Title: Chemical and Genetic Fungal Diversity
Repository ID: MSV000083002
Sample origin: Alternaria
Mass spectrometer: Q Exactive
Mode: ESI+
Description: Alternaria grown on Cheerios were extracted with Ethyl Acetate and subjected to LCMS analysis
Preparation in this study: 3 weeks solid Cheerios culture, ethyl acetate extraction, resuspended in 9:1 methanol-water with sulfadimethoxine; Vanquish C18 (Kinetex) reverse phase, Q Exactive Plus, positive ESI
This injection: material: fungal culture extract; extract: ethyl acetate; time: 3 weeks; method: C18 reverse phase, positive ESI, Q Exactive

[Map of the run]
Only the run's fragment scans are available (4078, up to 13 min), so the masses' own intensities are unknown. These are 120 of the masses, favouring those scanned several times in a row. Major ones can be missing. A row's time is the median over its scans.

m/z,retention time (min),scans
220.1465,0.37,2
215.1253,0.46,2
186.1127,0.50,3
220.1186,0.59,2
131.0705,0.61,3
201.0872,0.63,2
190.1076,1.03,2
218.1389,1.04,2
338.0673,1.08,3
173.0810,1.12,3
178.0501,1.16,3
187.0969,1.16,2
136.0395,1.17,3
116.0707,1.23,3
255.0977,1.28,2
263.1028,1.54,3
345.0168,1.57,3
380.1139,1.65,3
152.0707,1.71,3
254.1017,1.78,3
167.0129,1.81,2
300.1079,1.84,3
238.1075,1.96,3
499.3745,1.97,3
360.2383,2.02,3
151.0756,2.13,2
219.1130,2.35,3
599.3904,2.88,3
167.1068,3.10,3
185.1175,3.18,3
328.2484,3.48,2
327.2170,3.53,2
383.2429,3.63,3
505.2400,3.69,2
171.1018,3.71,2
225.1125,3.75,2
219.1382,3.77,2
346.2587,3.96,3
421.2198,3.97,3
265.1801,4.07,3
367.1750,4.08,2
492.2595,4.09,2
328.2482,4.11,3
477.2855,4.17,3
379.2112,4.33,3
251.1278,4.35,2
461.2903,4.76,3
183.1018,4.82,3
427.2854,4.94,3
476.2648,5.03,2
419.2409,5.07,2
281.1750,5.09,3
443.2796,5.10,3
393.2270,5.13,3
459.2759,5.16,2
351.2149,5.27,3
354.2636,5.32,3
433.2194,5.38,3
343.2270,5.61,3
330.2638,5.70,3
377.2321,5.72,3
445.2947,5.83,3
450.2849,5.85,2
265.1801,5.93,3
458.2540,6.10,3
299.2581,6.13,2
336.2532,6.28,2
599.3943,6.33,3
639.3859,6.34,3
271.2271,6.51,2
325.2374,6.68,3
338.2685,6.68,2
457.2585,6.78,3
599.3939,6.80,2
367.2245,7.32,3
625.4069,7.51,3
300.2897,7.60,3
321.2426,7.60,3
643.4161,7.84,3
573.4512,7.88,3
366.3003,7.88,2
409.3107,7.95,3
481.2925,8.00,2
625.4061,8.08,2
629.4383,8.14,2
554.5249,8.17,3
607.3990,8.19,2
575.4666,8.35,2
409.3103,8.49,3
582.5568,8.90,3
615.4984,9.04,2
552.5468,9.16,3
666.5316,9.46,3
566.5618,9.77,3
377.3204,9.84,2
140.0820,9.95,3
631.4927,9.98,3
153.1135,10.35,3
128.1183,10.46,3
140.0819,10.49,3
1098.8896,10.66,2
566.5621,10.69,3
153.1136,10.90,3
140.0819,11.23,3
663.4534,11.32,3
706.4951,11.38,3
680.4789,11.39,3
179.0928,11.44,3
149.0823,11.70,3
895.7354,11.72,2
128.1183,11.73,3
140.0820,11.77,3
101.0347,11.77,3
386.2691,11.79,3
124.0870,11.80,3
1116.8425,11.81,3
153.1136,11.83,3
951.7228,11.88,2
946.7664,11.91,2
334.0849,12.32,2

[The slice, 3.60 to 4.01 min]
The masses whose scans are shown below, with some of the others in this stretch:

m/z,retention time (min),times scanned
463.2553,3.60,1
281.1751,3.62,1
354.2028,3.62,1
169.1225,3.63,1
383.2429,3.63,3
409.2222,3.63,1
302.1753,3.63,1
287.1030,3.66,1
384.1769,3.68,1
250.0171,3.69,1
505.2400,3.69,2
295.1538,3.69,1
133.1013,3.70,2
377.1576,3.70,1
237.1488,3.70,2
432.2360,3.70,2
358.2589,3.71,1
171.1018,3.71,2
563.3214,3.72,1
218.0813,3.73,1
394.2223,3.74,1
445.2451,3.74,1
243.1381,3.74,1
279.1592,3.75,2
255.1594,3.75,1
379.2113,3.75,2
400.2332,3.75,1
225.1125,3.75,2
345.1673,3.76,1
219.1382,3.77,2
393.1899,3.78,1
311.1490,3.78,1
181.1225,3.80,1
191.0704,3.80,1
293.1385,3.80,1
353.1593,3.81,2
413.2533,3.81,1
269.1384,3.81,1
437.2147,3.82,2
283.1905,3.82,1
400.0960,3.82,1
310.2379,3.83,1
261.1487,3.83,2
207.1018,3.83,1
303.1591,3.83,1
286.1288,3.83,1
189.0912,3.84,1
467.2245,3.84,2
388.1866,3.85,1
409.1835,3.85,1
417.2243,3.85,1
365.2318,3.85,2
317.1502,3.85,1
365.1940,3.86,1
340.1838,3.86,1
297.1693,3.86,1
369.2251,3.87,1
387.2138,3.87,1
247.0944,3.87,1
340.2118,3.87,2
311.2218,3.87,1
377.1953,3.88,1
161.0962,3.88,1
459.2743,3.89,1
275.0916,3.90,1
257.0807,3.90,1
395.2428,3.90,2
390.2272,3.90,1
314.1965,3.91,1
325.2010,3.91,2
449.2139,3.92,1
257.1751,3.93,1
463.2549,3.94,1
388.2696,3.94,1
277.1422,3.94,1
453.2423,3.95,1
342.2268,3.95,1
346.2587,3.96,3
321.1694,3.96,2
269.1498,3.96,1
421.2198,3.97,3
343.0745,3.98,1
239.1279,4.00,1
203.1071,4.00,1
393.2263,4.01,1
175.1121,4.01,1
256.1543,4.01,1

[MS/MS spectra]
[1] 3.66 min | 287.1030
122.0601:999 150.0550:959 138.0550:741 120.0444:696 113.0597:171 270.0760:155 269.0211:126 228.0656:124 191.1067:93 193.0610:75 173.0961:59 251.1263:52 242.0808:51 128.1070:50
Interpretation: The ion is C15H15N2O4+. (p = 0.99).
Peak assignments: 113.0597 C6H9O2+; 120.0444 C7H6NO+; 122.0601 C7H8NO+; 138.0550 C7H8NO2+; 150.0550 C8H8NO2+; 173.0961 C12H13O+; 191.1067 C12H15O2+ (loss of C3N2O2); 193.0610 C9H9N2O3+ (loss of C6H6O); 228.0656 C13H10NO3+ (loss of C2H5NO); 242.0808 C14H12NO3+ (loss of CH3NO); 270.0760 C15H12NO4+ (loss of NH3)

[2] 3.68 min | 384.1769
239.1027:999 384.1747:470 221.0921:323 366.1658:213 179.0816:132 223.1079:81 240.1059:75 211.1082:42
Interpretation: Ion C17H26N3O7+, likely [M+H]+ of C17H25N3O7; structure open. (p = 0.85). Likely class: Carboxylic acids and derivatives.
Peak assignments: 179.0816 C9H11N2O2+; 211.1082 C10H15N2O3+; 221.0921 C11H13N2O3+; 223.1079 C11H15N2O3+; 239.1027 C11H15N2O4+; 366.1658 C17H24N3O6+ (loss of H2O); 384.1747 C17H26N3O7+ (precursor)

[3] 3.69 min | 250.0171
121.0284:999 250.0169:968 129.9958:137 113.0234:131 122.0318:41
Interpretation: Ion C11H8NO4S+, likely [M+H]+ of C11H7NO4S; structure open. (p = 0.96).
Ranked candidates for C11H7NO4S [M+H]+: O=C(O)c1csc(C(=O)c2ccc(O)cc2)n1 (in silico) 0.08; O=C(O)c1csc(C(=O)c2ccccc2O)n1 (in silico) 0.04; other 0.88
Peak assignments: 113.0234 C5H5O3+; 121.0284 C7H5O2+; 129.9958 C4H4NO2S+; 250.0169 C11H8NO4S+ (precursor)

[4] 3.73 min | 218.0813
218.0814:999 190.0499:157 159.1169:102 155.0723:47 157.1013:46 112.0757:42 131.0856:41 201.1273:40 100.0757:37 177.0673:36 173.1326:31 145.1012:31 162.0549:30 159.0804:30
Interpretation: Ion C12H12NO3+, likely [M+H]+ of C12H11NO3; structure open.

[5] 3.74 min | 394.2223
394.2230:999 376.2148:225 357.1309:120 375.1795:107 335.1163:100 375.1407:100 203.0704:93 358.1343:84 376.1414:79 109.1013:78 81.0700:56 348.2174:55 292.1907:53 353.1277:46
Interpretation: Ion C21H32NO6+, likely [M+H]+ of C21H31NO6; structure open. (p = 0.84).
Peak assignments: 81.0700 C6H9+; 109.1013 C8H13+; 203.0704 C12H11O3+; 292.1907 C17H26NO3+; 348.2174 C20H30NO4+ (loss of CH2O2); 394.2230 C21H32NO6+ (precursor)

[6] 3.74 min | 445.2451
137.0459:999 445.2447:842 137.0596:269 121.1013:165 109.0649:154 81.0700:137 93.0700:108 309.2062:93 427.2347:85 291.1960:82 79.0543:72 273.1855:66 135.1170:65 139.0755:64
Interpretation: Tentative composition C22H37O9+. Another ion of the same compound would help confirm this.

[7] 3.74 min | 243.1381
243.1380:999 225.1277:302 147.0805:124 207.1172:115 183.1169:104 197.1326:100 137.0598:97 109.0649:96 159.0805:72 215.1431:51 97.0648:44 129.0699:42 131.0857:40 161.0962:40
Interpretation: The ion is C16H19O2+. (p = 1.00).
Peak assignments: 97.0648 C6H9O+; 109.0649 C7H9O+; 129.0699 C10H9+; 131.0857 C10H11+; 137.0598 C8H9O2+; 147.0805 C10H11O+ (loss of C6H8O); 159.0805 C11H11O+ (loss of C5H8O); 161.0962 C11H13O+ (loss of C5H6O); 183.1169 C14H15+ (loss of C2H4O2); 197.1326 C15H17+ (loss of CH2O2); 207.1172 C16H15+ (loss of 2 H2O); 215.1431 C15H19O+ (loss of CO); 225.1277 C16H17O+ (loss of H2O); 243.1380 C16H19O2+ (precursor)

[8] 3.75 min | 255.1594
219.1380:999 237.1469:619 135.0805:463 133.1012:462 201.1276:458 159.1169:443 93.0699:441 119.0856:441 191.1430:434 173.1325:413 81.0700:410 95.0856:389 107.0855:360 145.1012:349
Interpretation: Ion C14H23O4+, likely [M+H]+ of C14H22O4; structure open. (p = 0.84).
Peak assignments: 81.0700 C6H9+; 93.0699 C7H9+; 95.0856 C7H11+; 107.0855 C8H11+; 119.0856 C9H11+; 135.0805 C9H11O+; 145.1012 C11H13+; 159.1169 C12H15+; 173.1325 C13H17+; 191.1430 C13H19O+ (loss of CH2O2 + H2O); 201.1276 C14H17O+ (loss of 3 H2O); 219.1380 C14H19O2+ (loss of 2 H2O)

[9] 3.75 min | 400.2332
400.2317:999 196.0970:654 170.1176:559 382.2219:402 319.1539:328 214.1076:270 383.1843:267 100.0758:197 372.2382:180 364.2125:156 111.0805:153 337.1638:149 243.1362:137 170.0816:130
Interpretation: The ion is C20H34NO7+. (p = 0.93).
Peak assignments: 100.0758 C5H10NO+; 111.0805 C7H11O+; 170.0816 C8H12NO3+; 170.1176 C9H16NO2+; 196.0970 C10H14NO3+; 214.1076 C10H16NO4+; 319.1539 C18H23O5+; 337.1638 C18H25O6+; 364.2125 C20H30NO5+ (loss of 2 H2O); 372.2382 C19H34NO6+ (loss of CO); 382.2219 C20H32NO6+ (loss of H2O); 400.2317 C20H34NO7+ (precursor)

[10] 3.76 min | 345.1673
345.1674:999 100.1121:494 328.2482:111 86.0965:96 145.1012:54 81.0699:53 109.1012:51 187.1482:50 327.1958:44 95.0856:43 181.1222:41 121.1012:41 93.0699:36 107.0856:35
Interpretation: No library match. No formula scored well. Fragments with one fitting formula: 145.1012 C11H13+, 109.1012 C8H13+, 107.0856 C8H11+, 100.1121 C6H14N+, 95.0856 C7H11+, 93.0699 C7H9+, 86.0965 C5H12N+, 81.0699 C6H9+. Commonly read as 86.0965 (leucine or isoleucine immonium), though other structures fit.

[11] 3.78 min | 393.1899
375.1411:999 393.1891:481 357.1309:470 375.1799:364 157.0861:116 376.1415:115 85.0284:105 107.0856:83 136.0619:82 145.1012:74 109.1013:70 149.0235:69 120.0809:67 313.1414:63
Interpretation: Tentative composition C21H29O7+. This scan alone may not settle the call.

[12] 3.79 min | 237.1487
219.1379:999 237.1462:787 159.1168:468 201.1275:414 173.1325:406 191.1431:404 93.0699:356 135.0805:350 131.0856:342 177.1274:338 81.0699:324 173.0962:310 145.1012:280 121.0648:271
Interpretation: Appears at about the same time as scan 8, and together they fit one molecule, C14H22O4, as [M+H]+ there and [M+H-H2O]+ here. The ion is then C14H21O3+.
Peak assignments: 81.0699 C6H9+; 93.0699 C7H9+; 121.0648 C8H9O+; 131.0856 C10H11+; 135.0805 C9H11O+; 145.1012 C11H13+ (loss of C3H8O3); 159.1168 C12H15+ (loss of C2H6O3); 173.0962 C12H13O+; 173.1325 C13H17+ (loss of CH2O2 + H2O); 177.1274 C12H17O+ (loss of C2H4O2); 191.1431 C13H19O+ (loss of CH2O2); 201.1275 C14H17O+ (loss of 2 H2O); 219.1379 C14H19O2+ (loss of H2O); 237.1462 C14H21O3+ (precursor)

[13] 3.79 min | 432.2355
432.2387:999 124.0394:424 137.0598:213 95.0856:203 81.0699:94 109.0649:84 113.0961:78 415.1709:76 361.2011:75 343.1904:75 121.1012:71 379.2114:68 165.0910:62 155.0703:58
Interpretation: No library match. Ranked ion formulas (unconfirmed): C22H35NNaO6+ 0.12. Fragments with one fitting formula: 155.0703 C8H11O3+, 124.0394 C6H6NO2+, 113.0961 C7H13O+, 109.0649 C7H9O+, 95.0856 C7H11+, 81.0699 C6H9+.

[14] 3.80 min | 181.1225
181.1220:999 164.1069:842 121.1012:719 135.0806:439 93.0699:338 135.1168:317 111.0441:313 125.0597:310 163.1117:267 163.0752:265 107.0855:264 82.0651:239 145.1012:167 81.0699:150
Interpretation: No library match. No formula scored well. Mass differences fit H2O to 163.1117, CH2O2 to 135.1168, C2H6O to 135.0806, C4H8 to 125.0597. Fragments with one fitting formula: 163.1117 C11H15O+, 135.1168 C10H15+, 135.0806 C9H11O+, 125.0597 C7H9O2+, 111.0441 C6H7O2+, 107.0855 C8H11+, 93.0699 C7H9+, 81.0699 C6H9+.

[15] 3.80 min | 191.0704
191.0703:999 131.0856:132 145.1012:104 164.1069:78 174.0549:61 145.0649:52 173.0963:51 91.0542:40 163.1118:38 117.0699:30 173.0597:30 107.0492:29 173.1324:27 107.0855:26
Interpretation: Ion C11H11O3+, likely [M+H]+ of C11H10O3; structure open. This scan alone may not settle the call. (p = 0.73).
Peak assignments: 91.0542 C7H7+; 107.0492 C7H7O+ (loss of C4H4O2); 107.0855 C8H11+ (loss of C3O3); 117.0699 C9H9+ (loss of C2H2O3); 145.0649 C10H9O+ (loss of CH2O2); 173.0597 C11H9O2+ (loss of H2O); 191.0703 C11H11O3+ (precursor)

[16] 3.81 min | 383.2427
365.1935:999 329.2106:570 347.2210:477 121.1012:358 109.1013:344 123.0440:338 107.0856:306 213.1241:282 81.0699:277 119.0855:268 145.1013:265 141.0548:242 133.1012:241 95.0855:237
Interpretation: Ion C21H35O6+, likely [M+H]+ of C21H34O6; structure open. (p = 0.94). Likely class: Prenol lipids.
Peak assignments: 81.0699 C6H9+; 95.0855 C7H11+; 107.0856 C8H11+; 109.1013 C8H13+; 119.0855 C9H11+; 123.0440 C7H7O2+; 141.0548 C7H9O3+; 145.1013 C11H13+; 329.2106 C21H29O3+ (loss of 3 H2O); 347.2210 C21H31O4+ (loss of 2 H2O)

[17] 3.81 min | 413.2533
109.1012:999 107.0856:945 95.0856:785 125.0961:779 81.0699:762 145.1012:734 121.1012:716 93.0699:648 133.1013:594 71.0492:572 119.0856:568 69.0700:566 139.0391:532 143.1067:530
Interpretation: Ion C22H37O7+, likely [M+H]+ of C22H36O7; structure open. (p = 0.78).
Peak assignments: 69.0700 C5H9+; 71.0492 C4H7O+; 81.0699 C6H9+; 93.0699 C7H9+; 95.0856 C7H11+; 107.0856 C8H11+; 109.1012 C8H13+; 119.0856 C9H11+; 125.0961 C8H13O+; 139.0391 C7H7O3+; 143.1067 C8H15O2+; 145.1012 C11H13+

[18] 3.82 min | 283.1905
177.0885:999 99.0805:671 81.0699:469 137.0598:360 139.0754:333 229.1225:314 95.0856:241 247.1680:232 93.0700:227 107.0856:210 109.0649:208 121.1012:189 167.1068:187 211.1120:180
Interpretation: Ion C16H27O4+, likely [M+H]+ of C16H26O4; structure open. (p = 0.76).
Peak assignments: 81.0699 C6H9+; 93.0700 C7H9+; 95.0856 C7H11+; 99.0805 C6H11O+; 107.0856 C8H11+; 109.0649 C7H9O+; 137.0598 C8H9O2+; 139.0754 C8H11O2+; 167.1068 C10H15O2+

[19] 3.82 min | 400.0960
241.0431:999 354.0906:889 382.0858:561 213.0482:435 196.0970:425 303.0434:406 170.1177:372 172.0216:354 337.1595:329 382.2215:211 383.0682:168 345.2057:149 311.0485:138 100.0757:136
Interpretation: Ion C19H18N3O5S+, likely [M+H]+ of C19H17N3O5S; structure open. (p = 0.93).
Peak assignments: 100.0757 C5H10NO+; 172.0216 C10H6NS+; 213.0482 C12H9N2S+; 241.0431 C13H9N2OS+; 303.0434 C14H11N2O4S+ (loss of C5H7NO); 311.0485 C16H11N2O3S+ (loss of C3H7NO2); 354.0906 C18H16N3O3S+ (loss of CH2O2); 382.0858 C19H16N3O4S+ (loss of H2O)

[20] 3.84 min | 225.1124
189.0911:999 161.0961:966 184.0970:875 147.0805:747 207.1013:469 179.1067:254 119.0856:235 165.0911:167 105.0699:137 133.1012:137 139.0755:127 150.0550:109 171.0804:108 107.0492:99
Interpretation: Ion C12H17O4+, likely [M+H]+ of C12H16O4; structure open. (p = 0.72).
Peak assignments: 105.0699 C8H9+; 107.0492 C7H7O+; 119.0856 C9H11+; 139.0755 C8H11O2+ (loss of C4H6O2); 147.0805 C10H11O+ (loss of C2H6O3); 161.0961 C11H13O+ (loss of CH2O2 + H2O); 165.0911 C10H13O2+ (loss of C2H4O2); 171.0804 C12H11O+ (loss of 3 H2O); 179.1067 C11H15O2+ (loss of CH2O2); 189.0911 C12H13O2+ (loss of 2 H2O); 207.1013 C12H15O3+ (loss of H2O)

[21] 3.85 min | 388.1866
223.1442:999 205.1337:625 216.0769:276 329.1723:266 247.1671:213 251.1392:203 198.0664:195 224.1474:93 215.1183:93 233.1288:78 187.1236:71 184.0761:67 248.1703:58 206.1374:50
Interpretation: The ion is C20H26N3O5+. (p = 0.96). Likely class: Benzene and substituted derivatives.
Peak assignments: 184.0761 C12H10NO+; 187.1236 C12H15N2+; 198.0664 C11H8N3O+; 205.1337 C12H17N2O+; 215.1183 C13H15N2O+; 216.0769 C11H10N3O2+; 223.1442 C12H19N2O2+; 233.1288 C13H17N2O2+; 251.1392 C13H19N2O3+

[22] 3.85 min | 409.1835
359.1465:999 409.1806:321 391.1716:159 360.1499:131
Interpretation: Ion C19H30NaO8+, likely [M+Na]+ of C19H30O8; structure open. This scan alone may not settle the call. (p = 0.72).
Peak assignments: 391.1716 C19H28NaO7+ (loss of H2O); 409.1806 C19H30NaO8+ (precursor)

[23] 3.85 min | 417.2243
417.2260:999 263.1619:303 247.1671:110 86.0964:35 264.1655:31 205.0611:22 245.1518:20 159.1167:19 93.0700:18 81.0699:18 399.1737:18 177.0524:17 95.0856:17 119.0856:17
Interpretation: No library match. No formula scored well. Fragments with one fitting formula: 159.1167 C12H15+, 119.0856 C9H11+, 95.0856 C7H11+, 93.0700 C7H9+, 86.0964 C5H12N+, 81.0699 C6H9+.

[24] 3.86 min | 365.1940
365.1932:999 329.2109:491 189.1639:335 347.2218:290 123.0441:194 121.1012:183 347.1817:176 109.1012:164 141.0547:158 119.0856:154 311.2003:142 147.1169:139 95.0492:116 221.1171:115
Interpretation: Ion C18H30NaO6+, likely [M+Na]+ of C18H30O6; structure open. (p = 0.94).
Peak assignments: 95.0492 C6H7O+; 109.1012 C8H13+; 119.0856 C9H11+; 123.0441 C7H7O2+; 141.0547 C7H9O3+; 147.1169 C11H15+; 189.1639 C14H21+; 221.1171 C13H17O3+; 365.1932 C18H30NaO6+ (precursor)

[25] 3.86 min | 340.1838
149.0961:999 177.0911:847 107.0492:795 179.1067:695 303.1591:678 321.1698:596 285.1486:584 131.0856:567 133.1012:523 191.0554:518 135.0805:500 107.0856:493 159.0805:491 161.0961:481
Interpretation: Tentative composition C18H27O6+. The selected precursor is its M+1 isotope peak. (p = 0.64)

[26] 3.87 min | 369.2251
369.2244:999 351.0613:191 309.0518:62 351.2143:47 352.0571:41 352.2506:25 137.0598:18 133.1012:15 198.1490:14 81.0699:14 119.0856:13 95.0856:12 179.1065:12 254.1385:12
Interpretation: The ion is C18H34NaO6+. This scan alone may not settle the call.

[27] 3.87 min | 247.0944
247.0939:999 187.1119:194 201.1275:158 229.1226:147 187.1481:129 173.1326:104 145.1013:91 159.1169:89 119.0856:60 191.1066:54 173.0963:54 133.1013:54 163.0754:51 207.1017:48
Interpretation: Ion C12H16NaO4+, likely [M+Na]+ of C12H16O4; structure open. This scan alone may not settle the call. (p = 0.88).
Peak assignments: 119.0856 C9H11+; 145.1013 C11H13+; 163.0754 C10H11O2+ (loss of C2H5NaO2); 173.0963 C12H13O+; 207.1017 C12H15O3+ (loss of HNaO); 247.0939 C12H16NaO4+ (precursor)

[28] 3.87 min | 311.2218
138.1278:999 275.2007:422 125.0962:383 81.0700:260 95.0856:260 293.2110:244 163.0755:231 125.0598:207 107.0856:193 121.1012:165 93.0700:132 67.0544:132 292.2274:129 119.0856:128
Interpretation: The ion is C18H31O4+. (p = 0.99).
Peak assignments: 67.0544 C5H7+; 81.0700 C6H9+; 93.0700 C7H9+; 95.0856 C7H11+; 107.0856 C8H11+; 119.0856 C9H11+; 125.0598 C7H9O2+; 125.0962 C8H13O+; 163.0755 C10H11O2+; 275.2007 C18H27O2+ (loss of 2 H2O); 293.2110 C18H29O3+ (loss of H2O)

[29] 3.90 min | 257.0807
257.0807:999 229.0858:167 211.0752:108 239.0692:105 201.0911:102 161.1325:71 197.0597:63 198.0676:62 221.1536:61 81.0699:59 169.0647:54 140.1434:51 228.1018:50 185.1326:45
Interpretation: The ion is C15H13O4+.

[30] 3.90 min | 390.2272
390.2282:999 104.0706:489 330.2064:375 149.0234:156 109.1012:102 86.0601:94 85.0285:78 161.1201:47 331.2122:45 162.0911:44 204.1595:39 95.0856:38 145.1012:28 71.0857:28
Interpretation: Tentative composition C22H32NO5+. (p = 0.89).
Peak assignments: 71.0857 C5H11+; 85.0285 C4H5O2+; 86.0601 C4H8NO+; 95.0856 C7H11+; 104.0706 C4H10NO2+; 109.1012 C8H13+; 145.1012 C11H13+; 149.0234 C8H5O3+; 162.0911 C10H12NO+; 204.1595 C10H22NO3+; 330.2064 C20H28NO3+ (loss of C2H4O2); 390.2282 C22H32NO5+ (precursor)

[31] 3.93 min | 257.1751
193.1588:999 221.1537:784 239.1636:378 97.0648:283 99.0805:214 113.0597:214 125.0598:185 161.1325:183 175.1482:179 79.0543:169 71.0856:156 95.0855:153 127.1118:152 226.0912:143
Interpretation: The ion is C14H25O4+. (p = 1.00).
Peak assignments: 71.0856 C5H11+; 79.0543 C6H7+; 95.0855 C7H11+; 97.0648 C6H9O+; 99.0805 C6H11O+; 113.0597 C6H9O2+; 125.0598 C7H9O2+; 127.1118 C8H15O+; 161.1325 C12H17+; 175.1482 C13H19+; 193.1588 C13H21O+ (loss of CH2O2 + H2O); 221.1537 C14H21O2+ (loss of 2 H2O); 239.1636 C14H23O3+ (loss of H2O)

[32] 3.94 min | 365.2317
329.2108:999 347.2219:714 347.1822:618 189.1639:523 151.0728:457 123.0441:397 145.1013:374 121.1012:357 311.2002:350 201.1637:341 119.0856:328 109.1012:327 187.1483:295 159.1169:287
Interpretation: Ion C21H33O5+, likely [M+H]+ of C21H32O5; structure open. (p = 0.92).
Peak assignments: 109.1012 C8H13+; 119.0856 C9H11+; 123.0441 C7H7O2+; 145.1013 C11H13+; 159.1169 C12H15+; 187.1483 C14H19+; 189.1639 C14H21+; 201.1637 C15H21+; 311.2002 C21H27O2+ (loss of 3 H2O); 329.2108 C21H29O3+ (loss of 2 H2O); 347.2219 C21H31O4+ (loss of H2O)

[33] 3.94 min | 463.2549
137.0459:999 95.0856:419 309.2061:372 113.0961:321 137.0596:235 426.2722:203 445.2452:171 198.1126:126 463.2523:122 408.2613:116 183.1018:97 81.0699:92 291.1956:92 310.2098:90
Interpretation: Tentative composition C23H35N4O6+. (p = 0.63).
Peak assignments: 81.0699 C6H9+; 95.0856 C7H11+; 113.0961 C7H13O+; 137.0459 C5H5N4O+; 137.0596 C8H9O2+; 183.1018 C10H15O3+; 198.1126 C10H16NO3+; 291.1956 C18H27O3+; 309.2061 C18H29O4+; 445.2452 C23H33N4O5+ (loss of H2O); 463.2523 C23H35N4O6+ (precursor)

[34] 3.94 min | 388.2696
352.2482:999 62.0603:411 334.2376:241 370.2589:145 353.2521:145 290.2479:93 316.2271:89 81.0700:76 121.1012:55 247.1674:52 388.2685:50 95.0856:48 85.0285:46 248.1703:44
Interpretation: Ion C20H38NO6+, likely [M+H]+ of C20H37NO6; structure open. (p = 0.85).
Peak assignments: 62.0603 C2H8NO+; 81.0700 C6H9+; 85.0285 C4H5O2+; 95.0856 C7H11+; 290.2479 C19H32NO+; 316.2271 C20H30NO2+; 334.2376 C20H32NO3+ (loss of 3 H2O); 352.2482 C20H34NO4+ (loss of 2 H2O); 370.2589 C20H36NO5+ (loss of H2O); 388.2685 C20H38NO6+ (precursor)

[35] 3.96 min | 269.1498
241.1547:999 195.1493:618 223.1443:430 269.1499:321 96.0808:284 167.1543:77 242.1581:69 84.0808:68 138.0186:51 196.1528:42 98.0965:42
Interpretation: The ion is C13H21N2O4+. (p = 0.97).
Peak assignments: 84.0808 C5H10N+; 96.0808 C6H10N+; 98.0965 C6H12N+; 138.0186 C6H4NO3+; 167.1543 C10H19N2+; 195.1493 C11H19N2O+ (loss of C2H2O3); 223.1443 C12H19N2O2+ (loss of CH2O2); 241.1547 C12H21N2O3+ (loss of CO); 269.1499 C13H21N2O4+ (precursor)

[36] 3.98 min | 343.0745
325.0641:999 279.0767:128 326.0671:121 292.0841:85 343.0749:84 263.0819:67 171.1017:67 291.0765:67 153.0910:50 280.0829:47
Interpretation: Tentative composition C17H15N2O4S+. (p = 0.60).
Peak assignments: 263.0819 C16H11N2O2+ (loss of CH4O2S); 279.0767 C16H11N2O3+ (loss of CH4OS); 291.0765 C17H11N2O3+; 325.0641 C17H13N2O3S+ (loss of H2O); 343.0749 C17H15N2O4S+ (precursor)

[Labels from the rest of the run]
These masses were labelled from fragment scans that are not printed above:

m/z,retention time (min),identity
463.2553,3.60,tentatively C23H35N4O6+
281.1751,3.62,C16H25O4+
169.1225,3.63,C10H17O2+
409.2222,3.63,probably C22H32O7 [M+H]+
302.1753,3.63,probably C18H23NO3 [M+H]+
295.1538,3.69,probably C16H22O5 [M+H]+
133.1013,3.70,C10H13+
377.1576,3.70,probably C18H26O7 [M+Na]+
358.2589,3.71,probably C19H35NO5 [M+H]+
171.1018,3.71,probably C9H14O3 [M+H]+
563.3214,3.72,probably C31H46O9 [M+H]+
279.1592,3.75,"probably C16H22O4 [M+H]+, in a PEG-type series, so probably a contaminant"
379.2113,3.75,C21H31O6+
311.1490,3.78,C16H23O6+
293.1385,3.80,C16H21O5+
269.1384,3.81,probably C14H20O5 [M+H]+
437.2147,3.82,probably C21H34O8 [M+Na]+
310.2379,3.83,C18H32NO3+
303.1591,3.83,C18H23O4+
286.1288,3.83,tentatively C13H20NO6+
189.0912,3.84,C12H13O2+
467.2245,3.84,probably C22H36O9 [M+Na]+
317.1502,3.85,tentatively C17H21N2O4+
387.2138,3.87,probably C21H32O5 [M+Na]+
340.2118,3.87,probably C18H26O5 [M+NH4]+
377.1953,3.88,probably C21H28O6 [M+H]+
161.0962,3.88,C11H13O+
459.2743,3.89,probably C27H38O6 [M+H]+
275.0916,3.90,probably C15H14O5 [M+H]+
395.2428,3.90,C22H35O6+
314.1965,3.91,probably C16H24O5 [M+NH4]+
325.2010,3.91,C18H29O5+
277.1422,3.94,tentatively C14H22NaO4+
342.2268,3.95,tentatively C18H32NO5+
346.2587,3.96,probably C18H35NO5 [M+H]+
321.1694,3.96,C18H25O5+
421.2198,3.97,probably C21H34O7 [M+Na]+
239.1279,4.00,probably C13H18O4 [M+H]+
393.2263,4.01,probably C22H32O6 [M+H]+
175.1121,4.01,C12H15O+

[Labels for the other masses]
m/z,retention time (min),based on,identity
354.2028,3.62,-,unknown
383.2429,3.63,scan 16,probably C21H34O6 [M+H]+
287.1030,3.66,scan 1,C15H15N2O4+
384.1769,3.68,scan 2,probably C17H25N3O7 [M+H]+
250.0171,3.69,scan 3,probably C11H7NO4S [M+H]+
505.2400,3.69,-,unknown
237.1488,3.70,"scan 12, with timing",probably [M+H-H2O]+ of the molecule that gives 255.1594 (C14H22O4)
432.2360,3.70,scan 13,unknown
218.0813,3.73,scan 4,probably C12H11NO3 [M+H]+
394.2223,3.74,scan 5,probably C21H31NO6 [M+H]+
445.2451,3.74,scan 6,tentatively C22H37O9+
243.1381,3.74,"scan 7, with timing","probably [M+H-2H2O]+ of the molecule that gives 279.1592 (C16H22O4), in a PEG-type series, so probably a contaminant"
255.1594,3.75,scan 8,probably C14H22O4 [M+H]+
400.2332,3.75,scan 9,C20H34NO7+
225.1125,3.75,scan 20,probably C12H16O4 [M+H]+
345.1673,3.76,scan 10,unknown
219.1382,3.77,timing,probably [M+H-2H2O]+ of the molecule that gives 255.1594 (C14H22O4)
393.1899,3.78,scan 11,tentatively C21H29O7+
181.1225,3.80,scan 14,unknown
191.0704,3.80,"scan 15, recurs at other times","probably C11H10O3 [M+H]+ (perhaps background, or a peak's tail)"
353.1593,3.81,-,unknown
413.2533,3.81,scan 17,probably C22H36O7 [M+H]+
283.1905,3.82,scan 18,probably C16H26O4 [M+H]+
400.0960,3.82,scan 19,probably C19H17N3O5S [M+H]+
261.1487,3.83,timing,"probably [M+H-H2O]+ of the molecule that gives 279.1592 (C16H22O4), in a PEG-type series, so probably a contaminant"
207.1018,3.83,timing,probably [M+H-H2O]+ of the molecule that gives 225.1125 (C12H16O4)
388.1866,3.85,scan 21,C20H26N3O5+
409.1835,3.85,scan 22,probably C19H30O8 [M+Na]+
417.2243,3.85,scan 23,unknown
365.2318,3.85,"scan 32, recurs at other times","probably C21H32O5 [M+H]+ (perhaps background, or a peak's tail)"
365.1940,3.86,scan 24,probably C18H30O6 [M+Na]+
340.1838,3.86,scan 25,perhaps an isotope peak of C18H27O6+
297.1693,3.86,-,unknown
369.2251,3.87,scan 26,probably C18H34NaO6+
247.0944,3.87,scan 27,probably C12H16O4 [M+Na]+
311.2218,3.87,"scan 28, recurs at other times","C18H31O4+ (perhaps background, or a peak's tail)"
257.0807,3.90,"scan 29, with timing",probably [M+H-H2O]+ of the molecule that gives 275.0916 (C15H14O5)
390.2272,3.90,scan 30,tentatively C22H32NO5+
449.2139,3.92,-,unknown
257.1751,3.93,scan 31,C14H25O4+
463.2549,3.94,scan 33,tentatively C23H35N4O6+
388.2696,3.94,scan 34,probably C20H37NO6 [M+H]+
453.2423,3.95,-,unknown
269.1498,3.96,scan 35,C13H21N2O4+
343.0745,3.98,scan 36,tentatively C17H15N2O4S+
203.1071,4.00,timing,probably [M+H-2H2O]+ of the molecule that gives 239.1279 (C13H18O4)
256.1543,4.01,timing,probably [M+NH4]+ of the molecule that gives 239.1279 (C13H18O4)

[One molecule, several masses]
- At 3.75 min, 3 masses probably come from one molecule, C16H22O4, in a PEG-type series, so probably a contaminant: 279.1592 [M+H]+, 261.1487 [M+H-H2O]+ and 243.1381 [M+H-2H2O]+.
- At 3.75 min, 3 masses probably come from one molecule, C14H22O4: 255.1594 [M+H]+, 237.1488 [M+H-H2O]+ and 219.1382 [M+H-2H2O]+.
- At 3.75 min, 2 masses probably come from one molecule, C12H16O4: 225.1125 [M+H]+ and 207.1018 [M+H-H2O]+.
- At 3.90 min, 2 masses probably come from one molecule, C15H14O5: 275.0916 [M+H]+ and 257.0807 [M+H-H2O]+.
- At 4.00 min, 3 masses probably come from one molecule, C13H18O4: 239.1279 [M+H]+, 256.1543 [M+NH4]+ and 203.1071 [M+H-2H2O]+.